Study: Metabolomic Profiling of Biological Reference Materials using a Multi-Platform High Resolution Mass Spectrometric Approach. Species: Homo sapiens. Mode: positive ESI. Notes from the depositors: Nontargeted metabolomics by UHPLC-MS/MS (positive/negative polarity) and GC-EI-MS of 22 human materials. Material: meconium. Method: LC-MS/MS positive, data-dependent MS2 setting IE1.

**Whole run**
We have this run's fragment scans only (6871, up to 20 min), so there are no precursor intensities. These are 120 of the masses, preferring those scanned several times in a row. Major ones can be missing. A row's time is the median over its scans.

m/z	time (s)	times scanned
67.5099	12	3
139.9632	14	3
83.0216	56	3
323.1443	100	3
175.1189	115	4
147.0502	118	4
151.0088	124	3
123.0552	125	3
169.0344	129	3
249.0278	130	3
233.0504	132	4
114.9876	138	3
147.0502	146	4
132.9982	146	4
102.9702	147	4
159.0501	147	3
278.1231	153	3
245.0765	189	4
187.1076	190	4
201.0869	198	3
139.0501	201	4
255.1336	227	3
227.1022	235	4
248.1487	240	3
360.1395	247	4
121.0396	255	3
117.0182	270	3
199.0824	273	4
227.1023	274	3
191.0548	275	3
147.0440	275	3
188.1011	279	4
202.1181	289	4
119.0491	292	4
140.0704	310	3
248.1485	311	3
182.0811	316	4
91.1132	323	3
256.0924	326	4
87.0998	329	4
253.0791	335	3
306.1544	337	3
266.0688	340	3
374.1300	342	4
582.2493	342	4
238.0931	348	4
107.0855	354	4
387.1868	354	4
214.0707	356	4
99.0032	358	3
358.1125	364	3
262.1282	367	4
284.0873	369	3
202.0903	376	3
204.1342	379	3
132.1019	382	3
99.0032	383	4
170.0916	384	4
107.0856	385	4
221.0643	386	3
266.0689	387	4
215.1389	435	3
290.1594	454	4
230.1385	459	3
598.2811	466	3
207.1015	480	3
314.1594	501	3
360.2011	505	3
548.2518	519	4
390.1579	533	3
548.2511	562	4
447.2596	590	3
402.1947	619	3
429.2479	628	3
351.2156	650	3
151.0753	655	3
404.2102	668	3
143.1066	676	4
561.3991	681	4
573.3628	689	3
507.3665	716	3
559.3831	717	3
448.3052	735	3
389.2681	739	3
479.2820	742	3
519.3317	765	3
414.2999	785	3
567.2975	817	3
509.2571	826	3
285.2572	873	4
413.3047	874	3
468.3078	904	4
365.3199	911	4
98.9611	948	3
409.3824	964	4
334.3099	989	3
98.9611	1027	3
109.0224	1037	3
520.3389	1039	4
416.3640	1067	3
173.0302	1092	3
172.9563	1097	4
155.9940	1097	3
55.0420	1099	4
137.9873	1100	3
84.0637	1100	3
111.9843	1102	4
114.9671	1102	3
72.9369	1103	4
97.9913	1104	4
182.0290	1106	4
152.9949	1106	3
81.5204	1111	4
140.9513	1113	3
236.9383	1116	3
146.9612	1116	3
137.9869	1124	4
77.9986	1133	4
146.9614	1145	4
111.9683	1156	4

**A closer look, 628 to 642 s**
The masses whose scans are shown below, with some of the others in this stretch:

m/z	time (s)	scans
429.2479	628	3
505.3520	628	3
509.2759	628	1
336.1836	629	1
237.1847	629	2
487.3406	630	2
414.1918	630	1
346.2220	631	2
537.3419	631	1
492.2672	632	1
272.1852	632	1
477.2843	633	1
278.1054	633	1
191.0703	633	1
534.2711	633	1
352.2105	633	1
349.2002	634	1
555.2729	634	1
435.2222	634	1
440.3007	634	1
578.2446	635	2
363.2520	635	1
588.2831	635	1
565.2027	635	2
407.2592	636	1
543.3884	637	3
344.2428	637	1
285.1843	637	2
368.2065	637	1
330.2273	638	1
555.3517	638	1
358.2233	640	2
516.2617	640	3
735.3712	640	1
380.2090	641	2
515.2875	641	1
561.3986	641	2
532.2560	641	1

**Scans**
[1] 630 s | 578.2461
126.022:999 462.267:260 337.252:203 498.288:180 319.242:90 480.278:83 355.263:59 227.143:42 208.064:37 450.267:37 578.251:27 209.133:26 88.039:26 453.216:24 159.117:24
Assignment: The ion is C26H44NO9S2+. Estimated probability 1.00. Class: Steroids and steroid derivatives.
Fragment ions:
126.022 = C2H8NO3S+
227.143 = C16H19O+
319.242 = C24H31+
337.252 = C24H33O+
355.263 = C24H35O2+
480.278 = C26H42NO5S+ (loss of H2O4S)
498.288 = C26H44NO6S+ (loss of SO3)
578.251 = C26H44NO9S2+ precursor

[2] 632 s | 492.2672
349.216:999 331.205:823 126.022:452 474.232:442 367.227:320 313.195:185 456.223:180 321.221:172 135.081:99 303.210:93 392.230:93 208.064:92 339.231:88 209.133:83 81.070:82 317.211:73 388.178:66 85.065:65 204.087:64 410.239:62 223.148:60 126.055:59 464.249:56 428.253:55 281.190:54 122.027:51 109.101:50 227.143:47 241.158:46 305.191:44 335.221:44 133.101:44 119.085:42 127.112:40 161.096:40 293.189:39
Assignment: Small ions: 135.081 C9H11O+, 126.055 C6H8NO2+, 85.065 C5H9O+, 81.070 C6H9+.

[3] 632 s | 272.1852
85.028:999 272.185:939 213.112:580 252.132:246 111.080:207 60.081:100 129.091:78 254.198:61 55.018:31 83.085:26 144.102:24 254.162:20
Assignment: CAR 7:1, C14H25NO4, [M+H]+; acylcarnitine by its class-specific fragments. The chain is known only by its carbons and double bonds.
Fragment ions:
60.081 = C3H10N+
85.028 = C4H5O2+
111.080 = C7H11O+
129.091 = C7H13O2+
213.112 = C11H17O4+ (loss of C3H9N)
272.185 = C14H26NO4+ precursor

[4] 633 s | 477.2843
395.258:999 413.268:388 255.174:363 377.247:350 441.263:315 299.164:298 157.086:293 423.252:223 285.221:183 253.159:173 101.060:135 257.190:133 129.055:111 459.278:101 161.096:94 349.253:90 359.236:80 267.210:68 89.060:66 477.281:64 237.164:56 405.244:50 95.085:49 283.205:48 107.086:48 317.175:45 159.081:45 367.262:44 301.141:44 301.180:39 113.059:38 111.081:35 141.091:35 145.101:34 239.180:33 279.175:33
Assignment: Best formula C27H40O7 as [M+H]+; not identified further.
Fragment ions:
95.085 = C7H11+
101.060 = C5H9O2+
107.086 = C8H11+
129.055 = C6H9O3+
157.086 = C8H13O3+
159.081 = C11H11O+
161.096 = C11H13O+
237.164 = C18H21+
253.159 = C18H21O+
255.174 = C18H23O+
257.190 = C18H25O+
267.210 = C20H27+
283.205 = C20H27O+
285.221 = C20H29O+
299.164 = C19H23O3+
317.175 = C19H25O4+
349.253 = C25H33O+
359.236 = C26H31O+
367.262 = C25H35O2+
377.247 = C26H33O2+
395.258 = C26H35O3+
405.244 = C27H33O3+
413.268 = C26H37O4+ (loss of CH2O2 + H2O)
423.252 = C27H35O4+ (loss of 3 H2O)
441.263 = C27H37O5+ (loss of 2 H2O)
477.281 = C27H41O7+ precursor

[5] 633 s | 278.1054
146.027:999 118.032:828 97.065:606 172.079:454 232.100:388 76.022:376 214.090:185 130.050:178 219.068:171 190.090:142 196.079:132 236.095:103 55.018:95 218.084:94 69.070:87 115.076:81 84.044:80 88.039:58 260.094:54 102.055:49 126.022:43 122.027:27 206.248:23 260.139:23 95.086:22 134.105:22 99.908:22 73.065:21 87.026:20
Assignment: C11H20NO5S+; most likely C11H19NO5S as [M+H]+. No structure assigned. Estimated probability 1.00. Class: Carboxylic acids and derivatives.
Candidates for C11H19NO5S [M+H]+, with the chance of each:
6-(2-acetamido-2-carboxyethyl)sulfanylhexanoic acid, CC(=O)NC(CSCCCCCC(=O)O)C(=O)O: 12%
CCCC(CC(=O)O)SCC(NC(C)=O)C(=O)O (in silico): 12%
none of these: 76%
Fragment ions:
55.018 = C3H3O+
69.070 = C5H9+
76.022 = C2H6NS+
84.044 = C4H6NO+
88.039 = C3H6NO2+
97.065 = C6H9O+
102.055 = C4H8NO2+
115.076 = C6H11O2+
118.032 = C4H8NOS+
126.022 = C2H8NO3S+
130.050 = C5H8NO3+
146.027 = C5H8NO2S+
172.079 = C8H14NOS+
190.090 = C8H16NO2S+ (loss of C3H4O3)
196.079 = C10H14NOS+
214.090 = C10H16NO2S+ (loss of CH2O2 + H2O)
218.084 = C9H16NO3S+ (loss of C2H4O2)
219.068 = C9H15O4S+ (loss of C2H5NO)
232.100 = C10H18NO3S+ (loss of CH2O2)
236.095 = C9H18NO4S+ (loss of C2H2O)
260.094 = C11H18NO4S+ (loss of H2O)

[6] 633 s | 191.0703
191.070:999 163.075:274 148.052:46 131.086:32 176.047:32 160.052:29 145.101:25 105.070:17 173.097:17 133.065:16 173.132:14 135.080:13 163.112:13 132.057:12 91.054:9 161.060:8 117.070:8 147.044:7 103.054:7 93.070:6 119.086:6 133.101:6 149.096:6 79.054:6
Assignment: Neutral formula C11H12O4 ([M+H-H2O]+); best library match 3,4-Dimethoxycinnamic acid, SMILES COc1ccc(C=CC(=O)O)cc1OC.
Fragment ions:
79.054 = C6H7+
103.054 = C8H7+ (loss of C3H4O3)
105.070 = C8H9+ (loss of C3H2O3)
133.065 = C9H9O+ (loss of C2H2O2)
135.080 = C9H11O+ (loss of C2O2)
147.044 = C9H7O2+ coumaroyl acylium
148.052 = C9H8O2+•
160.052 = C10H8O2+•
161.060 = C10H9O2+ (loss of CH2O)
163.075 = C10H11O2+ (loss of CO)
176.047 = C10H8O3+•
191.070 = C11H11O3+ precursor

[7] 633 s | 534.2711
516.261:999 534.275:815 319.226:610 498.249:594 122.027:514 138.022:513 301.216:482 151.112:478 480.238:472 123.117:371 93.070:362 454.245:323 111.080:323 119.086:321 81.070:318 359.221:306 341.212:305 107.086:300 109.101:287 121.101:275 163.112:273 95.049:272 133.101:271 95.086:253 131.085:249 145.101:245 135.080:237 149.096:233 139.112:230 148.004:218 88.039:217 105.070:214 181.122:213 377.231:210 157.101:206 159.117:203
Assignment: The ion is C25H44NO9S+. Estimated probability 0.92.
Fragment ions:
81.070 = C6H9+
88.039 = C3H6NO2+
93.070 = C7H9+
95.049 = C6H7O+
95.086 = C7H11+
105.070 = C8H9+
107.086 = C8H11+
109.101 = C8H13+
111.080 = C7H11O+
119.086 = C9H11+
121.101 = C9H13+
122.027 = C3H8NO2S+
123.117 = C9H15+
131.085 = C10H11+
133.101 = C10H13+
135.080 = C9H11O+
138.022 = C3H8NO3S+
139.112 = C9H15O+
145.101 = C11H13+
149.096 = C10H13O+
151.112 = C10H15O+
157.101 = C12H13+
159.117 = C12H15+
163.112 = C11H15O+
181.122 = C11H17O2+
301.216 = C20H29O2+
319.226 = C20H31O3+
341.212 = C22H29O3+
359.221 = C22H31O4+
377.231 = C22H33O5+
454.245 = C20H40NO8S+ (loss of C5H4O)
516.261 = C25H42NO8S+ (loss of H2O)
534.275 = C25H44NO9S+ precursor

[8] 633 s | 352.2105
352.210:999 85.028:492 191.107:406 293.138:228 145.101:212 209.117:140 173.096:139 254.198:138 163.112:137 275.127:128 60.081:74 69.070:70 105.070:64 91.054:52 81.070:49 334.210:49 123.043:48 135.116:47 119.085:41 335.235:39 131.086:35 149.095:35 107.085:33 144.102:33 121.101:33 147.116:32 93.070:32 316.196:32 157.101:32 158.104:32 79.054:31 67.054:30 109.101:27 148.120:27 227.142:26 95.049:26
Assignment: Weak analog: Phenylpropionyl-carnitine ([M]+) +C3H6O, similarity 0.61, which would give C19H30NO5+. Formula candidates: C19H30NO5+, score 0.33. Precursor loses C3H9N to 293.138. Small ions: 163.112 C11H15O+, 157.101 C12H13+, 145.101 C11H13+, 144.102 C7H14NO2+, 135.116 C10H15+, 131.086 C10H11+, 121.101 C9H13+, 119.085 C9H11+, 109.101 C8H13+, 107.085 C8H11+, 105.070 C8H9+, 95.049 C6H7O+, 93.070 C7H9+, 91.054 C7H7+, 85.028 C4H5O2+, 81.070 C6H9+, 79.054 C6H7+, 69.070 C5H9+, 67.054 C5H7+, 60.081 C3H10N+. Commonly read as 85.028 (the acylcarnitine marker), though other structures fit.

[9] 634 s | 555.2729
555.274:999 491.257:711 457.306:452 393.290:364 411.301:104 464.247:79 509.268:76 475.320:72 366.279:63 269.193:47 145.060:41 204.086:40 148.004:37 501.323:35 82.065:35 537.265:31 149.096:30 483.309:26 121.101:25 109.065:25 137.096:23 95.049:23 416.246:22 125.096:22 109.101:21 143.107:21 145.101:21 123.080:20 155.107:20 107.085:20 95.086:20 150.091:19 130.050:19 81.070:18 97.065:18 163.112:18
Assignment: Tentative composition C27H43N2O8S+. Estimated probability 0.59.
Fragment ions:
82.065 = C5H8N+
145.060 = C5H9N2O3+
149.096 = C10H13O+
204.086 = C8H14NO5+
269.193 = C16H29OS+
366.279 = C25H36NO+
393.290 = C26H37N2O+
411.301 = C26H39N2O2+
457.306 = C27H41N2O4+ (loss of H2O4S)
464.247 = C25H38NO5S+ (loss of C2H5NO3)
491.257 = C26H39N2O5S+ (loss of CH2O2 + H2O)
509.268 = C26H41N2O6S+ (loss of CH2O2)
537.265 = C27H41N2O7S+ (loss of H2O)
555.274 = C27H43N2O8S+ precursor

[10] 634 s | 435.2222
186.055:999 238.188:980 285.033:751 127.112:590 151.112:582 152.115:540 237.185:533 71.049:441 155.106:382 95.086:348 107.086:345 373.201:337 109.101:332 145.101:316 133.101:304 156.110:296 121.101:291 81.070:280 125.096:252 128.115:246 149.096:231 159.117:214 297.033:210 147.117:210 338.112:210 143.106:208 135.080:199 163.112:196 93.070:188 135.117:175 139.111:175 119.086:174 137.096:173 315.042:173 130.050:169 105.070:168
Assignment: Small ions: 163.112 C11H15O+, 159.117 C12H15+, 155.106 C9H15O2+, 151.112 C10H15O+, 149.096 C10H13O+, 147.117 C11H15+, 145.101 C11H13+, 143.106 C8H15O2+, 139.111 C9H15O+, 137.096 C9H13O+, 135.117 C10H15+, 135.080 C9H11O+, 133.101 C10H13+, 130.050 C5H8NO3+, 127.112 C8H15O+, 125.096 C8H13O+, 121.101 C9H13+, 119.086 C9H11+, 109.101 C8H13+, 107.086 C8H11+, 105.070 C8H9+, 95.086 C7H11+, 93.070 C7H9+, 81.070 C6H9+, 71.049 C4H7O+.

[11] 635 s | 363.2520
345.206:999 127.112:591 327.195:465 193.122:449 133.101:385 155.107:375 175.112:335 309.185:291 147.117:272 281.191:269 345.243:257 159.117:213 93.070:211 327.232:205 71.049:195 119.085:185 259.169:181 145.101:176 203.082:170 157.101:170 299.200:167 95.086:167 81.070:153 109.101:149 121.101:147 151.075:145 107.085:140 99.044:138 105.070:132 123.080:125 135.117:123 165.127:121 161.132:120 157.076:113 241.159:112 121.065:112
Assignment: Tentative composition C22H35O4+. Estimated probability 0.83.
Fragment ions:
71.049 = C4H7O+
81.070 = C6H9+
93.070 = C7H9+
95.086 = C7H11+
99.044 = C5H7O2+
105.070 = C8H9+
107.085 = C8H11+
109.101 = C8H13+
119.085 = C9H11+
121.065 = C8H9O+
121.101 = C9H13+
123.080 = C8H11O+
127.112 = C8H15O+
133.101 = C10H13+
135.117 = C10H15+
145.101 = C11H13+
147.117 = C11H15+
151.075 = C9H11O2+
155.107 = C9H15O2+
157.101 = C12H13+
159.117 = C12H15+
161.132 = C12H17+
165.127 = C11H17O+
175.112 = C12H15O+
193.122 = C12H17O2+
259.169 = C17H23O2+
281.191 = C20H25O+
299.200 = C20H27O2+
327.232 = C22H31O2+ (loss of 2 H2O)
345.243 = C22H33O3+ (loss of H2O)

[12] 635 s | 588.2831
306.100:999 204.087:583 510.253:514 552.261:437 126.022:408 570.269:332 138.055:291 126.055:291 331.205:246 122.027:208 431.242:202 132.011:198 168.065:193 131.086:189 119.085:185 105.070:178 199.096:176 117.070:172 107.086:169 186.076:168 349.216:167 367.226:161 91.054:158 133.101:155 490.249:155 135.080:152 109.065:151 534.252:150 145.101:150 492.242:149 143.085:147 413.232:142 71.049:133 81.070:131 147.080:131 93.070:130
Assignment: Formula candidates: C28H46NO10S+, score 0.85. Under C28H46NO10S+: fragments: 552.261 C28H42NO8S+, 534.252 C28H40NO7S+, 510.253 C26H40NO7S+, 492.242 C26H38NO6S+, 431.242 C25H35O6+, 413.232 C25H33O5+, 306.100 C12H20NO6S+, 204.087 C8H14NO5+, 199.096 C10H15O4+, 186.076 C8H12NO4+, 168.065 C8H10NO3+, 147.080 C10H11O+, 145.101 C11H13+, 143.085 C11H11+, 138.055 C7H8NO2+, 135.080 C9H11O+, 133.101 C10H13+, 132.011 C4H6NO2S+, 131.086 C10H11+, 126.055 C6H8NO2+, 126.022 C2H8NO3S+, 122.027 C3H8NO2S+, 119.085 C9H11+, 117.070 C9H9+, 109.065 C7H9O+, 107.086 C8H11+, 105.070 C8H9+, 93.070 C7H9+, 91.054 C7H7+, 81.070 C6H9+, 71.049 C4H7O+. Precursor loses 3 H2O to 534.252.

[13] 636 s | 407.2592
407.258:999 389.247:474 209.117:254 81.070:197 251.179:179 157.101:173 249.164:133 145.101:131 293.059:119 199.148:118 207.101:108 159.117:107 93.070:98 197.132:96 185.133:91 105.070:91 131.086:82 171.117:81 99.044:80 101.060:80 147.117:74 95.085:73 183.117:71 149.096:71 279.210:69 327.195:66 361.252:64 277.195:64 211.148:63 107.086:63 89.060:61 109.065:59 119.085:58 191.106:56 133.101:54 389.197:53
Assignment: Tentative composition C27H35O3+. Estimated probability 0.76.
Fragment ions:
81.070 = C6H9+
93.070 = C7H9+
95.085 = C7H11+
99.044 = C5H7O2+
101.060 = C5H9O2+
105.070 = C8H9+
107.086 = C8H11+
109.065 = C7H9O+
119.085 = C9H11+
131.086 = C10H11+
133.101 = C10H13+
145.101 = C11H13+
147.117 = C11H15+
149.096 = C10H13O+
157.101 = C12H13+
159.117 = C12H15+
171.117 = C13H15+
183.117 = C14H15+
185.133 = C14H17+
191.106 = C12H15O2+
197.132 = C15H17+
199.148 = C15H19+
207.101 = C12H15O3+
209.117 = C12H17O3+
211.148 = C16H19+
249.164 = C19H21+
251.179 = C19H23+
277.195 = C21H25+
279.210 = C21H27+
327.195 = C21H27O3+ (loss of C6H8)
361.252 = C26H33O+ (loss of CH2O2)
389.247 = C27H33O2+ (loss of H2O)
407.258 = C27H35O3+ precursor

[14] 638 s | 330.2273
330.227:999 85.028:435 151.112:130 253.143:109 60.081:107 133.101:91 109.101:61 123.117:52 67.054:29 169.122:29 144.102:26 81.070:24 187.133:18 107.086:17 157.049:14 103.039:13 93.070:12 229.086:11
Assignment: Lipid: CAR 10:1;O (C17H31NO5, [M+H]+).
Fragment ions:
60.081 = C3H10N+
67.054 = C5H7+
81.070 = C6H9+
85.028 = C4H5O2+
109.101 = C8H13+
123.117 = C9H15+
133.101 = C10H13+
144.102 = C7H14NO2+
151.112 = C10H15O+
169.122 = C10H17O2+
187.133 = C10H19O3+
253.143 = C14H21O4+
330.227 = C17H32NO5+ precursor

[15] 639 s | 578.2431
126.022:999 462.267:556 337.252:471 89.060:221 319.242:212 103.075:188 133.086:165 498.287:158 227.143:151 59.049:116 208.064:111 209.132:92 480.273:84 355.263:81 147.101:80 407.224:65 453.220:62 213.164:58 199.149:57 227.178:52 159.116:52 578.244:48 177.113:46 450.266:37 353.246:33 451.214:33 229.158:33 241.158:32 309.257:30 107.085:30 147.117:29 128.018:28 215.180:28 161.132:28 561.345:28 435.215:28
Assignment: The ion is C26H44NO9S2+. Estimated probability 1.00. Class: Steroids and steroid derivatives.
Fragment ions:
59.049 = C3H7O+
89.060 = C4H9O2+
103.075 = C5H11O2+
126.022 = C2H8NO3S+
133.086 = C6H13O3+
147.101 = C7H15O3+
159.116 = C12H15+
177.113 = C8H17O4+
199.149 = C15H19+
208.064 = C7H14NO4S+
209.132 = C16H17+
213.164 = C16H21+
227.143 = C16H19O+
319.242 = C24H31+
337.252 = C24H33O+
355.263 = C24H35O2+
407.224 = C23H35O4S+
498.287 = C26H44NO6S+ (loss of SO3)
578.244 = C26H44NO9S2+ precursor

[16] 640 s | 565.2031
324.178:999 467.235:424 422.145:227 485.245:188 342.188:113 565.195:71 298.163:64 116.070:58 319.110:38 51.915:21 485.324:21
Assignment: Formula candidates: C27H37N2O7S2+, score 0.24. Precursor loses SO3 to 485.245. Small ions: 116.070 C5H10NO2+.

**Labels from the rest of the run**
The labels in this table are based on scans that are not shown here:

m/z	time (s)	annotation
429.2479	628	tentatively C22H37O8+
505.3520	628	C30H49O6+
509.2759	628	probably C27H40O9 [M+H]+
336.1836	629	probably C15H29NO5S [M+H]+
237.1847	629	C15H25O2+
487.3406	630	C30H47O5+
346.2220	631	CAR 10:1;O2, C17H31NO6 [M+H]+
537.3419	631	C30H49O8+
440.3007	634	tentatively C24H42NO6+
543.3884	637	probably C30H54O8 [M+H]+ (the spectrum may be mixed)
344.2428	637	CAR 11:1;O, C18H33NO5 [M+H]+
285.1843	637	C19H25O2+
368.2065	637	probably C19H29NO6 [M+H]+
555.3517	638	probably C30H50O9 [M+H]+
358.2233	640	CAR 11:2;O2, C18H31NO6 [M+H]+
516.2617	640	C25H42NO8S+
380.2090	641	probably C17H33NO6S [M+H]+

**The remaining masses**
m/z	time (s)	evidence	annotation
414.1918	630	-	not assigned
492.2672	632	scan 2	not assigned
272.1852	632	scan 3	CAR 7:1, C14H25NO4 [M+H]+
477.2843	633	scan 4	probably C27H40O7 [M+H]+
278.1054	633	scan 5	probably C11H19NO5S [M+H]+
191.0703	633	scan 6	putatively 3,4-Dimethoxycinnamic acid, C11H12O4 [M+H-H2O]+
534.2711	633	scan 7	C25H44NO9S+
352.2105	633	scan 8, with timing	probably [M+Na]+ of the molecule that gives 330.2273 (CAR 10:1;O)
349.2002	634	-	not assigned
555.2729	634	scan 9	tentatively C27H43N2O8S+
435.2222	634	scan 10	not assigned
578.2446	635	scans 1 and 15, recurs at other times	C26H44NO9S2+ (perhaps background, or a peak's tail)
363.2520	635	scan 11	tentatively C22H35O4+
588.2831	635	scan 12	not assigned
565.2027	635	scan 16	not assigned
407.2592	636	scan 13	tentatively C27H35O3+
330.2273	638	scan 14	CAR 10:1;O, C17H31NO5 [M+H]+
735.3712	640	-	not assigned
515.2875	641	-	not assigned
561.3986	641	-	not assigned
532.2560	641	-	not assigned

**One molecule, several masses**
- At 638 s, 2 masses probably come from one molecule, CAR 10:1;O (C17H31NO5): 330.2273 [M+H]+ and 352.2105 [M+Na]+.